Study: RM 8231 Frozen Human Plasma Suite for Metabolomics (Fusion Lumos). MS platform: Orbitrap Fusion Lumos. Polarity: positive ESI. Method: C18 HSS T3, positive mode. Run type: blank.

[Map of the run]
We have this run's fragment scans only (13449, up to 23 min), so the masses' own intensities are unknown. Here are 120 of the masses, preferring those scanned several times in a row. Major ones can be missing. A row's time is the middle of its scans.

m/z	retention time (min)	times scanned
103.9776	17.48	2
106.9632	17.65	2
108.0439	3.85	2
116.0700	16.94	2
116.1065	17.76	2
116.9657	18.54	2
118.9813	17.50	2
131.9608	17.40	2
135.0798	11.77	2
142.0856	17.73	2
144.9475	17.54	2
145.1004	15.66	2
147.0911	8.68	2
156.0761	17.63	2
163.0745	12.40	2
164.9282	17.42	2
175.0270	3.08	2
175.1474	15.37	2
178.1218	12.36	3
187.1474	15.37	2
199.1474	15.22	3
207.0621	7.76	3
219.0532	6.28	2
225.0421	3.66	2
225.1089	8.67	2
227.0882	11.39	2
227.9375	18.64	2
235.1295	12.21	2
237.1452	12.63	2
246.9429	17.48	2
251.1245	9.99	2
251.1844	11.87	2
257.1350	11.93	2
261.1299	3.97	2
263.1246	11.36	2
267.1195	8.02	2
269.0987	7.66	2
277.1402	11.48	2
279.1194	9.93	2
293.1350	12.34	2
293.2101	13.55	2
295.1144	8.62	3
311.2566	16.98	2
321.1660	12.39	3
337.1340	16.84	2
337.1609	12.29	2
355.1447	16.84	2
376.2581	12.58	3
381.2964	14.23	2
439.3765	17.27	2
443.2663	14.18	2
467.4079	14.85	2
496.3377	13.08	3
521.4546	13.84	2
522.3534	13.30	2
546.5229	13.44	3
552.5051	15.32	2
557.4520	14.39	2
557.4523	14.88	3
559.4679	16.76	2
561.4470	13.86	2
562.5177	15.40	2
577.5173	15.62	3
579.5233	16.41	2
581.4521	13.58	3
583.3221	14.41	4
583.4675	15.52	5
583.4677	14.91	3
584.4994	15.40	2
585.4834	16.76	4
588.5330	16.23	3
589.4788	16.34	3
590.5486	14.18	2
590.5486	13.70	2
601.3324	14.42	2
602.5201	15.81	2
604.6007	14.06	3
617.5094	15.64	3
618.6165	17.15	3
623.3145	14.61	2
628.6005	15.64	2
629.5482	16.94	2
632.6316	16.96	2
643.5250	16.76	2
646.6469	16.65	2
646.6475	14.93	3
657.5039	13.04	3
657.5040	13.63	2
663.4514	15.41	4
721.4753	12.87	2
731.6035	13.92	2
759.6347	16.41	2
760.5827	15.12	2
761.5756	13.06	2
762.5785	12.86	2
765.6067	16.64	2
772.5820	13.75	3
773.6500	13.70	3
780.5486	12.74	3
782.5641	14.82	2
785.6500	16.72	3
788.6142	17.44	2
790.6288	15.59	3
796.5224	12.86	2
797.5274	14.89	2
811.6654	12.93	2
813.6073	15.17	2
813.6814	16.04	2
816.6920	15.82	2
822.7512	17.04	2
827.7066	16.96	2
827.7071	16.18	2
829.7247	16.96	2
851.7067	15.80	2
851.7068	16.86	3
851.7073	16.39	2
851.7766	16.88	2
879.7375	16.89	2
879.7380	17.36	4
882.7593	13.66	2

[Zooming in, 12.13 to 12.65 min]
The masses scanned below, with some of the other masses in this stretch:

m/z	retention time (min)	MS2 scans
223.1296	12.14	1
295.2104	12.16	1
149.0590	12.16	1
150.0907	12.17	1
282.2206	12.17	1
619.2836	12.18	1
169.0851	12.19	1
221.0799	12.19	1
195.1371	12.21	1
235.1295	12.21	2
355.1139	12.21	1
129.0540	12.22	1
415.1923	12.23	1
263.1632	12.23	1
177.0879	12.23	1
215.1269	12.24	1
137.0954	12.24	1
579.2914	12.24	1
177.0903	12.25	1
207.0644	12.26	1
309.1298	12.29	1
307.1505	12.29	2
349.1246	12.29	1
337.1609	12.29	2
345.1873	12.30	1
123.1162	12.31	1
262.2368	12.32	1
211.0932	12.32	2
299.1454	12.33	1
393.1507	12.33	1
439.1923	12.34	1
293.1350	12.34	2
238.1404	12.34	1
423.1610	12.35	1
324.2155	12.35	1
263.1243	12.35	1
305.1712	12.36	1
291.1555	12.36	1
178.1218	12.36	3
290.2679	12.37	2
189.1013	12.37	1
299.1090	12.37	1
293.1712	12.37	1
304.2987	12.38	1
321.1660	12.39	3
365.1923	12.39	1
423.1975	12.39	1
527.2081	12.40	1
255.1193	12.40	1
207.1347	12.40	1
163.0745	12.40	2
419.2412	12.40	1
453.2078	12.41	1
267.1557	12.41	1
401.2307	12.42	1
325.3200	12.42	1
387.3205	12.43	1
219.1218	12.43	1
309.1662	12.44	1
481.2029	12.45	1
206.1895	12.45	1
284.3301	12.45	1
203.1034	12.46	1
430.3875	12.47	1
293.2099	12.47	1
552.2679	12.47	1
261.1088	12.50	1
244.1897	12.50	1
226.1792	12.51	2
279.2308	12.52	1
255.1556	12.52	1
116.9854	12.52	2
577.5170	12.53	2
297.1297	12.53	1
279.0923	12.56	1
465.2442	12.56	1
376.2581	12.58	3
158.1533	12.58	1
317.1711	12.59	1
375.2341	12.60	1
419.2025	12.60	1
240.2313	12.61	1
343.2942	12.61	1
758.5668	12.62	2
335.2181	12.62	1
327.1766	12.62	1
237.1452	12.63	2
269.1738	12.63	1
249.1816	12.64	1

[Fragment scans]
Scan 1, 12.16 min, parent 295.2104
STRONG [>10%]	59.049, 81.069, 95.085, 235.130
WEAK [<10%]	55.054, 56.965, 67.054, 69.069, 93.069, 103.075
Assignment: Ion C14H31O6+, likely [M+H]+ of C14H30O6; structure open.
Ranked candidates for C14H30O6 [M+H]+:
- 1,4-bis[2-(2-methoxyethoxy)ethoxy]butane, COCCOCCOCCCCOCCOCCOC 0.06
- CC(O)COC(C)COCCOCC(C)OCC(C)O 0.05
- something else 0.89
Annotated peaks:
- 103.075 C5H11O2+
- 95.085 C7H11+
- 93.069 C7H9+
- 81.069 C6H9+
- 69.069 C5H9+
- 67.054 C5H7+
- 59.049 C3H7O+
- 55.054 C4H7+

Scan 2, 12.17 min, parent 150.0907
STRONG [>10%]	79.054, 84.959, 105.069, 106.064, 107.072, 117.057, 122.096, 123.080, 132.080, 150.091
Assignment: Ion C9H12NO+, likely [M+H]+ of C9H11NO; structure open. Likely class: Benzene and substituted derivatives.
Ranked candidates for C9H11NO [M+H]+:
- N-(2,6-dimethylphenyl)formamide, Cc1cccc(C)c1NC=O 0.07
- N-(2,4-Dimethylphenyl)formamide, Cc1ccc(NC=O)c(C)c1 0.07
- something else 0.86
Annotated peaks:
- 150.091 precursor
- 132.080 C9H10N+ (loss of H2O)
- 123.080 C8H11O+ (loss of HCN)
- 122.096 C8H12N+ (loss of CO)
- 117.057 C8H7N+•
- 107.072 C7H9N+•
- 106.064 C7H8N+ (loss of C2H4O)
- 105.069 C8H9+ (loss of CH3NO)
- 79.054 C6H7+ (loss of C3H5NO)

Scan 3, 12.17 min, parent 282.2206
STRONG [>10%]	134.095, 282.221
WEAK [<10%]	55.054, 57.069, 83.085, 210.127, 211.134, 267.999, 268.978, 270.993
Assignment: Tentatively DBDPA, CC(C)(C)c1ccc(Nc2ccc(C(C)(C)C)cc2)cc1 (C20H27N, [M+H]+). Likely class: Benzene and substituted derivatives.
Ranked candidates for C20H27N [M+H]+:
- DBDPA, CC(C)(C)c1ccc(Nc2ccc(C(C)(C)C)cc2)cc1 0.52
- something else 0.48
Annotated peaks:
- 282.221 precursor
- 211.134 C15H17N+•
- 134.095 C9H12N+
- 83.085 C6H11+
- 57.069 C4H9+
- 55.054 C4H7+

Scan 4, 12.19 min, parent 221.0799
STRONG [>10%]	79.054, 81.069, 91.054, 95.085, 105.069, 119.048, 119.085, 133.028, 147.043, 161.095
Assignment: Ion C12H13O4+, likely [M+H]+ of C12H12O4; structure open.
Annotated peaks:
- 147.043 C9H7O2+ (loss of C3H6O2)
- 133.028 C8H5O2+ (loss of C4H8O2)
- 119.085 C9H11+
- 119.048 C8H7O+
- 105.069 C8H9+
- 91.054 C7H7+
- 81.069 C6H9+
- 79.054 C6H7+

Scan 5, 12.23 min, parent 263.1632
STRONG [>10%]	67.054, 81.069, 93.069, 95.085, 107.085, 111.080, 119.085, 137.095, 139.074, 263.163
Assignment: Ion formula C16H23O3+; adduct and structure open.
Annotated peaks:
- 263.163 precursor
- 139.074 C8H11O2+
- 137.095 C9H13O+
- 119.085 C9H11+
- 111.080 C7H11O+
- 107.085 C8H11+
- 95.085 C7H11+
- 93.069 C7H9+
- 81.069 C6H9+
- 67.054 C5H7+

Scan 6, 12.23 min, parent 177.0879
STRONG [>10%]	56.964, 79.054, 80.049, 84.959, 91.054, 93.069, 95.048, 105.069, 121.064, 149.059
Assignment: Ion formula C9H14NaO2+; adduct and structure open. This ion alone may not settle the call.
Annotated peaks:
- 121.064 C8H9O+
- 105.069 C8H9+
- 95.048 C6H7O+ (loss of C3H7NaO)
- 93.069 C7H9+ (loss of C2H5NaO2)
- 91.054 C7H7+
- 79.054 C6H7+ (loss of C3H7NaO2)

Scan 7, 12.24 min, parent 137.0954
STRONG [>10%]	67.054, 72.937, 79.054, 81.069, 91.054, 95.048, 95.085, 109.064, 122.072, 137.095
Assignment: Ion formula C9H13O+; adduct and structure open.
Annotated peaks:
- 137.095 precursor
- 122.072 C8H10O+•
- 109.064 C7H9O+ (loss of C2H4)
- 95.085 C7H11+ (loss of C2H2O)
- 95.048 C6H7O+ (loss of C3H6)
- 91.054 C7H7+ (loss of C2H6O)
- 81.069 C6H9+ (loss of C3H4O)
- 79.054 C6H7+ (loss of C3H6O)
- 67.054 C5H7+ (loss of C4H6O)

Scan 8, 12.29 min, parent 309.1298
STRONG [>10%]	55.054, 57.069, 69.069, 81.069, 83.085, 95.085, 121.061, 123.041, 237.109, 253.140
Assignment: Ion formula probably C14H22NaO6+.
Annotated peaks:
- 253.140 C12H22NaO4+ (loss of C2O2)
- 237.109 C11H18NaO4+ (loss of C3H4O2)
- 123.041 C5H8NaO2+
- 121.061 C6H10NaO+
- 95.085 C7H11+
- 83.085 C6H11+
- 81.069 C6H9+
- 69.069 C5H9+
- 57.069 C4H9+
- 55.054 C4H7+

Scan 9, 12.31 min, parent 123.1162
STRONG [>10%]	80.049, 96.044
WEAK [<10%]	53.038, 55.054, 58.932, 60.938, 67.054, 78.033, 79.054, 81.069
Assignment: Ion formula C9H15+; adduct and structure open. A better scan would help confirm this.

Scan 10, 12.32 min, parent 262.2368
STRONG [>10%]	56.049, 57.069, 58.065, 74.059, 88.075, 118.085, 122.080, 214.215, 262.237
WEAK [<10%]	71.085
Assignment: Ion formula C14H32NO3+; adduct and structure open.
Annotated peaks:
- 262.237 precursor
- 214.215 C13H28NO+ (loss of CH4O2)
- 122.080 C4H12NO3+
- 118.085 C5H12NO2+
- 88.075 C4H10NO+
- 74.059 C3H8NO+
- 71.085 C5H11+
- 58.065 C3H8N+
- 57.069 C4H9+
- 56.049 C3H6N+

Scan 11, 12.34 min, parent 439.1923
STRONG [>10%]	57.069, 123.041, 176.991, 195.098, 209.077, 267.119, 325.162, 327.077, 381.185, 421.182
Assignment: Ion formula probably C20H32NaO9+.
Annotated peaks:
- 381.185 C18H30NaO7+ (loss of C2H2O2)
- 325.162 C17H25O6+
- 267.119 C12H20NaO5+
- 209.077 C9H14NaO4+
- 195.098 C9H16NaO3+
- 123.041 C5H8NaO2+
- 57.069 C4H9+

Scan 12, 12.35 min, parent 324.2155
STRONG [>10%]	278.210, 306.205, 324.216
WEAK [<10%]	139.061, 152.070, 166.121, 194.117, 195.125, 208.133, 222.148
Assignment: Ion C18H30NO4+, likely [M+H]+ of C18H29NO4; structure open.
Annotated peaks:
- 324.216 precursor
- 306.205 C18H28NO3+ (loss of H2O)
- 278.210 C17H28NO2+ (loss of CH2O2)

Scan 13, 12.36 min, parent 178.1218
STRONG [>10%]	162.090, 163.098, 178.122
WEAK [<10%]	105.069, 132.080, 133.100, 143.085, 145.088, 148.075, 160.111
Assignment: Ion C11H16NO+, likely [M+H]+ of C11H15NO; structure open.
Annotated peaks:
- 178.122 precursor
- 163.098 C10H13NO+•
- 162.090 C10H12NO+ (loss of CH4)
- 160.111 C11H14N+ (loss of H2O)
- 148.075 C9H10NO+ (loss of C2H6)
- 143.085 C11H11+ (loss of H2O + NH3)
- 133.100 C10H13+ (loss of CH3NO)
- 132.080 C9H10N+ (loss of C2H6O)
- 105.069 C8H9+ (loss of C3H7NO)

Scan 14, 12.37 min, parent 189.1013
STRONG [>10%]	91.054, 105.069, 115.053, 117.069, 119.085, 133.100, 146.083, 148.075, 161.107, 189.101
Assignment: Ion formula probably C11H13N2O+.
Annotated peaks:
- 189.101 precursor
- 161.107 C10H13N2+ (loss of CO)
- 148.075 C9H10NO+ (loss of C2H3N)
- 146.083 C9H10N2+•
- 133.100 C10H13+ (loss of CN2O)
- 119.085 C9H11+ (loss of C2H2N2O)
- 117.069 C9H9+ (loss of C2H4N2O)
- 115.053 C9H7+ (loss of C2H6N2O)
- 105.069 C8H9+ (loss of C3H4N2O)
- 91.054 C7H7+ (loss of C4H6N2O)

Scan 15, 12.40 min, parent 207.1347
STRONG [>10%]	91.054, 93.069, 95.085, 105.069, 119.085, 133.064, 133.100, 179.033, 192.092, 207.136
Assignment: Ion formula C13H19O2+; adduct and structure open.
Annotated peaks:
- 207.136 precursor
- 133.100 C10H13+ (loss of C3H6O2)
- 133.064 C9H9O+ (loss of C4H10O)
- 119.085 C9H11+ (loss of C4H8O2)
- 105.069 C8H9+
- 95.085 C7H11+
- 93.069 C7H9+
- 91.054 C7H7+

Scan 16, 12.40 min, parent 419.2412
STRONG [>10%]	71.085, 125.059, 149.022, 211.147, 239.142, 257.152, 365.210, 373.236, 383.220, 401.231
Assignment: Ion formula C24H35O6+; adduct and structure open.
Annotated peaks:
- 257.152 C17H21O2+
- 239.142 C17H19O+
- 211.147 C16H19+
- 149.022 C8H5O3+
- 125.059 C7H9O2+
- 71.085 C5H11+

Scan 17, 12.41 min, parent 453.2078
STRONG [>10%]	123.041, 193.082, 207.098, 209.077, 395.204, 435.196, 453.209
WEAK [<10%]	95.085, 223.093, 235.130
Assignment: Precursor loses H2O to 435.196. Candidate ion formulas, none certain: C21H34NaO9+ 0.73. If right, neutral C21H34O9, [M+Na]+. Assuming C21H34NaO9+: assigned product ions: 435.196 C21H32NaO8+, 395.204 C21H31O7+, 235.130 C14H19O3+, 209.077 C9H14NaO4+, 207.098 C10H16NaO3+, 193.082 C9H14NaO3+, 123.041 C5H8NaO2+, 95.085 C7H11+. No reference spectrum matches.

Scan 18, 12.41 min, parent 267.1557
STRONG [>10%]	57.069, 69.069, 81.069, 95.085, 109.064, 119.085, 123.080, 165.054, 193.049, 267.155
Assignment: Ion formula probably C13H24NaO4+. This spectrum alone may not be enough to confirm it.
Annotated peaks:
- 267.155 precursor
- 123.080 C8H11O+
- 119.085 C9H11+
- 109.064 C7H9O+
- 95.085 C7H11+
- 81.069 C6H9+
- 69.069 C5H9+
- 57.069 C4H9+

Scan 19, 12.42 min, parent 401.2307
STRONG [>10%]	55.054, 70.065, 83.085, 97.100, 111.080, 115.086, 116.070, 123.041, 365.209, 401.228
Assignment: Precursor loses 2 H2O to 365.209. By mass alone: 116.070 C5H10NO2+, 115.086 C5H11N2O+, 111.080 C7H11O+, 97.100 C7H13+, 83.085 C6H11+, 70.065 C4H8N+, 55.054 C4H7+. Commonly read as 70.065 (proline immonium), though other structures fit. No formula scored well. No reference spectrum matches.

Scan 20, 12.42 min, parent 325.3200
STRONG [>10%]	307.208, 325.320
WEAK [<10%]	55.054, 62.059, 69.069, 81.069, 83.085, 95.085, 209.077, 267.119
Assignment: Ion formula probably C20H41N2O+. This ion alone may not settle the call.
Annotated peaks:
- 325.320 precursor
- 95.085 C7H11+
- 83.085 C6H11+
- 81.069 C6H9+
- 69.069 C5H9+
- 62.059 C2H8NO+
- 55.054 C4H7+

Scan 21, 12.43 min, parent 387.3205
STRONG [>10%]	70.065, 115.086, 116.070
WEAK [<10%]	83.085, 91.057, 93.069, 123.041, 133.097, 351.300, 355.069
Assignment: [M+H]+ of C21H42N2O4; a weak lead is 3-hydroxyhexadecanoyl ornithine, CCCCCCCCCCCCCC(O)CC(=O)NC(CCCN)C(=O)O or something close to it.
Annotated peaks:
- 116.070 C5H10NO2+
- 115.086 C5H11N2O+
- 83.085 C6H11+
- 70.065 C4H8N+

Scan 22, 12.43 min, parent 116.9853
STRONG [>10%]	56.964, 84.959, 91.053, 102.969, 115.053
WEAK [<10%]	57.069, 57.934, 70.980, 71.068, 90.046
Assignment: Reads as inorganic or metal-containing ion.

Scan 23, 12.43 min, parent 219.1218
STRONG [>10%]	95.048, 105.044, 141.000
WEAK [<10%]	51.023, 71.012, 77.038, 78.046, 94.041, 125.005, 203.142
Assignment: Ion formula probably C10H19O5+. This ion alone may not settle the call.
Annotated peaks:
- 95.048 C6H7O+
- 77.038 C6H5+

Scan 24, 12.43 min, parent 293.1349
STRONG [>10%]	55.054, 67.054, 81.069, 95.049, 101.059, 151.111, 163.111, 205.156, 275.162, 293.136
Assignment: By mass alone: 151.111 C10H15O+, 101.059 C5H9O2+, 95.049 C6H7O+, 81.069 C6H9+, 67.054 C5H7+, 55.054 C4H7+. No formula scored well. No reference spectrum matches.

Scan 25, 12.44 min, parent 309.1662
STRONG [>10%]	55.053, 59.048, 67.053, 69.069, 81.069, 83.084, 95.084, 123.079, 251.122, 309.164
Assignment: Ion C15H26NaO5+, likely [M+Na]+ of C15H26O5; structure open.
Annotated peaks:
- 309.164 precursor
- 123.079 C8H11O+
- 95.084 C7H11+
- 83.084 C6H11+
- 81.069 C6H9+
- 69.069 C5H9+
- 67.053 C5H7+
- 59.048 C3H7O+
- 55.053 C4H7+

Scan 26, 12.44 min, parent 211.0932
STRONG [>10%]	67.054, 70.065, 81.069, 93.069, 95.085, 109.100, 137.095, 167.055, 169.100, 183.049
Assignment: By mass alone: 109.100 C8H13+, 95.085 C7H11+, 81.069 C6H9+, 70.065 C4H8N+, 67.054 C5H7+. Commonly read as 70.065 (proline immonium), though other structures fit. No formula scored well. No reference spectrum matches.

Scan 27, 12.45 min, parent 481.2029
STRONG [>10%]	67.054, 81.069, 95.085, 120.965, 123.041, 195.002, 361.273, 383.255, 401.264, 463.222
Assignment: By mass alone: 95.085 C7H11+, 81.069 C6H9+, 67.054 C5H7+. No formula scored well. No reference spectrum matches.

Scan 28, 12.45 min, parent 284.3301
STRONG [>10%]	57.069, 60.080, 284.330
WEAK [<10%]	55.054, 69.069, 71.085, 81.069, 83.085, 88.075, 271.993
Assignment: Ion formula C19H42N+; adduct and structure open.
Annotated peaks:
- 284.330 precursor
- 83.085 C6H11+
- 71.085 C5H11+
- 69.069 C5H9+
- 60.080 C3H10N+
- 57.069 C4H9+
- 55.054 C4H7+

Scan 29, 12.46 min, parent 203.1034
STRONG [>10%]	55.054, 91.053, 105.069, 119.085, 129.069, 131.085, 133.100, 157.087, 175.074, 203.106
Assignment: By mass alone: 133.100 C10H13+, 131.085 C10H11+, 129.069 C10H9+, 119.085 C9H11+, 105.069 C8H9+, 91.053 C7H7+, 55.054 C4H7+. Commonly read as 91.053 (benzyl or tropylium), though other structures fit. Candidate ion formulas, none certain: C11H16NaO2+ 0.12. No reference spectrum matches.

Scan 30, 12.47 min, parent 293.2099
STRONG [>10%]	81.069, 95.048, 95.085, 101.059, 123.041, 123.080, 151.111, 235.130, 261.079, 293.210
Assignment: Ion C18H29O3+, likely [M+H]+ of C18H28O3; structure open.
Annotated peaks:
- 293.210 precursor
- 151.111 C10H15O+
- 123.080 C8H11O+
- 101.059 C5H9O2+
- 95.085 C7H11+
- 95.048 C6H7O+
- 81.069 C6H9+

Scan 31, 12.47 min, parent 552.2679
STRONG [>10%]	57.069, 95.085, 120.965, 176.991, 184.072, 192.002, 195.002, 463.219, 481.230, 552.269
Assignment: By mass alone: 95.085 C7H11+, 57.069 C4H9+. Candidate ion formulas, none certain: C27H44ClNNaO7+ 0.14. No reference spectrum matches.

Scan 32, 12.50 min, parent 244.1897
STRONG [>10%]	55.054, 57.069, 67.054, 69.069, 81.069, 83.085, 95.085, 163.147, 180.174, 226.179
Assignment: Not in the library, but it fragments like Brassylic acid (O=C(O)CCCCCCCCCCCC(=O)O) offset by -0.9840 = +HN -O. Ion C13H26NO3+, neutral C13H25NO3. Likely change: O replaced by NH (such as acid to amide). Treat the relationship as a lead only.
Annotated peaks:
- 226.179 C13H24NO2+ (loss of H2O)
- 180.174 C12H22N+ (loss of CH2O2 + H2O)
- 163.147 C12H19+
- 95.085 C7H11+
- 83.085 C6H11+
- 81.069 C6H9+
- 69.069 C5H9+
- 67.054 C5H7+
- 57.069 C4H9+
- 55.054 C4H7+

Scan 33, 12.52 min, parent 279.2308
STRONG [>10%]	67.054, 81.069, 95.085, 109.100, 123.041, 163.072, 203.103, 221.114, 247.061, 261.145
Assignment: Ion formula C18H31O2+; adduct and structure open.

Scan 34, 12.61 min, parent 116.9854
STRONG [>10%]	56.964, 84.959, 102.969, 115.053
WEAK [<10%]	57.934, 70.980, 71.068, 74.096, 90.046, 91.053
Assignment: Reads as inorganic or metal-containing ion.

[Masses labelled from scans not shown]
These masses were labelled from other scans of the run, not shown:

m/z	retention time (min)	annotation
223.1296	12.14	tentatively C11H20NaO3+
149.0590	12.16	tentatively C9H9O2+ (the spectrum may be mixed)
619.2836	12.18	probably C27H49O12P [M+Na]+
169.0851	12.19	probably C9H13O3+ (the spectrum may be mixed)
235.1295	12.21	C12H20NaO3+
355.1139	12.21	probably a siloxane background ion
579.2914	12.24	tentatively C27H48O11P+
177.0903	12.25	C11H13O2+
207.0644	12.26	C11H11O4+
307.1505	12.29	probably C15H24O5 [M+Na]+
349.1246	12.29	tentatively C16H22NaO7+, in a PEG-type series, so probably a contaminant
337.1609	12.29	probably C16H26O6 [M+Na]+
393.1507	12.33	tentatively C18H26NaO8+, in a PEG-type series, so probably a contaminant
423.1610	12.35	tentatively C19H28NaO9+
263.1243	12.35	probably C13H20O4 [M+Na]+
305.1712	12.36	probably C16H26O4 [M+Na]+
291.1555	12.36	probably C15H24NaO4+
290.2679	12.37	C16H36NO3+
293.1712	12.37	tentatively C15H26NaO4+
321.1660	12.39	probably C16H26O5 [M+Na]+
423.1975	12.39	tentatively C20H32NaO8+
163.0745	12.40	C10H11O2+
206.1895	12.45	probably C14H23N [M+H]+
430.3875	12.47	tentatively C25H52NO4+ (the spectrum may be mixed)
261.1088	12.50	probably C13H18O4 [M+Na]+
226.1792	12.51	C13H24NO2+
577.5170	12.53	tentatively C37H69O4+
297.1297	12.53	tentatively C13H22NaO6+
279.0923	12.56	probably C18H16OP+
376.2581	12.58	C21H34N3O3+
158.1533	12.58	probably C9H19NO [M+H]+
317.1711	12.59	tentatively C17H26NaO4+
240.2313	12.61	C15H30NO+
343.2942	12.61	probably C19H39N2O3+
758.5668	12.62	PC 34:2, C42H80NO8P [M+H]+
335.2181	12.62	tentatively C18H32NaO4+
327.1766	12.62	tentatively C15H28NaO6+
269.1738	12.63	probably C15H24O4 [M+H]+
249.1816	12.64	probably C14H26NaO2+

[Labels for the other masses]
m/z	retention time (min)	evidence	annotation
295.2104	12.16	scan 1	probably C14H30O6 [M+H]+
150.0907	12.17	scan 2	probably C9H11NO [M+H]+
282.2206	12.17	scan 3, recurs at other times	tentatively DBDPA, C20H27N [M+H]+, usually a lab contaminant (perhaps background, or a peak's tail)
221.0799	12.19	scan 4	probably C12H12O4 [M+H]+
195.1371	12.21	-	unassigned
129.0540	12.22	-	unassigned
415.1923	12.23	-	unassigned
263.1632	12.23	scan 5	C16H23O3+
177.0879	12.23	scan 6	probably C9H14NaO2+
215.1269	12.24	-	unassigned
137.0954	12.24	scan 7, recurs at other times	C9H13O+ (perhaps background, or a peak's tail)
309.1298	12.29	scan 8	tentatively C14H22NaO6+
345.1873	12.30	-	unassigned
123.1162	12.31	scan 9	probably C9H15+
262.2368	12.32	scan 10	C14H32NO3+
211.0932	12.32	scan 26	unassigned
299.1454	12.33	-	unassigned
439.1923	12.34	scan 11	tentatively C20H32NaO9+
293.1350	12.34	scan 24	unassigned
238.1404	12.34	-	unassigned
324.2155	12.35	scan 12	probably C18H29NO4 [M+H]+
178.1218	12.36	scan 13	probably C11H15NO [M+H]+
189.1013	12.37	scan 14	tentatively C11H13N2O+
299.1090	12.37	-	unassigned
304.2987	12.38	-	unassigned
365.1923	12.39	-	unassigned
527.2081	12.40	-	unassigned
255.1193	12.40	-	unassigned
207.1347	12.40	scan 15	C13H19O2+
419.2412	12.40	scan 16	C24H35O6+
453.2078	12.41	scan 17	unassigned
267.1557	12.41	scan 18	tentatively C13H24NaO4+
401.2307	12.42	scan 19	unassigned
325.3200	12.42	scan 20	tentatively C20H41N2O+
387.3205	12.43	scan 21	tentatively 3-hydroxyhexadecanoyl ornithine or an isomer, C21H42N2O4 [M+H]+
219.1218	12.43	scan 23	tentatively C10H19O5+
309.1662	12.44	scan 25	probably C15H26O5 [M+Na]+
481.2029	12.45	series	likely a PEG-type polymer or detergent, in a series with steps of C2H4O
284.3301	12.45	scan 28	C19H42N+
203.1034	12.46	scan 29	unassigned
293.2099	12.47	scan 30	probably C18H28O3 [M+H]+
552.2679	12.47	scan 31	unassigned
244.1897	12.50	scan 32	C13H26NO3+
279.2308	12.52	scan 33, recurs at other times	probably C18H31O2+ (perhaps background, or a peak's tail)
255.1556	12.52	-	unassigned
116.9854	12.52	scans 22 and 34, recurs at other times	probably an inorganic or metal-containing ion (perhaps background, or a peak's tail)
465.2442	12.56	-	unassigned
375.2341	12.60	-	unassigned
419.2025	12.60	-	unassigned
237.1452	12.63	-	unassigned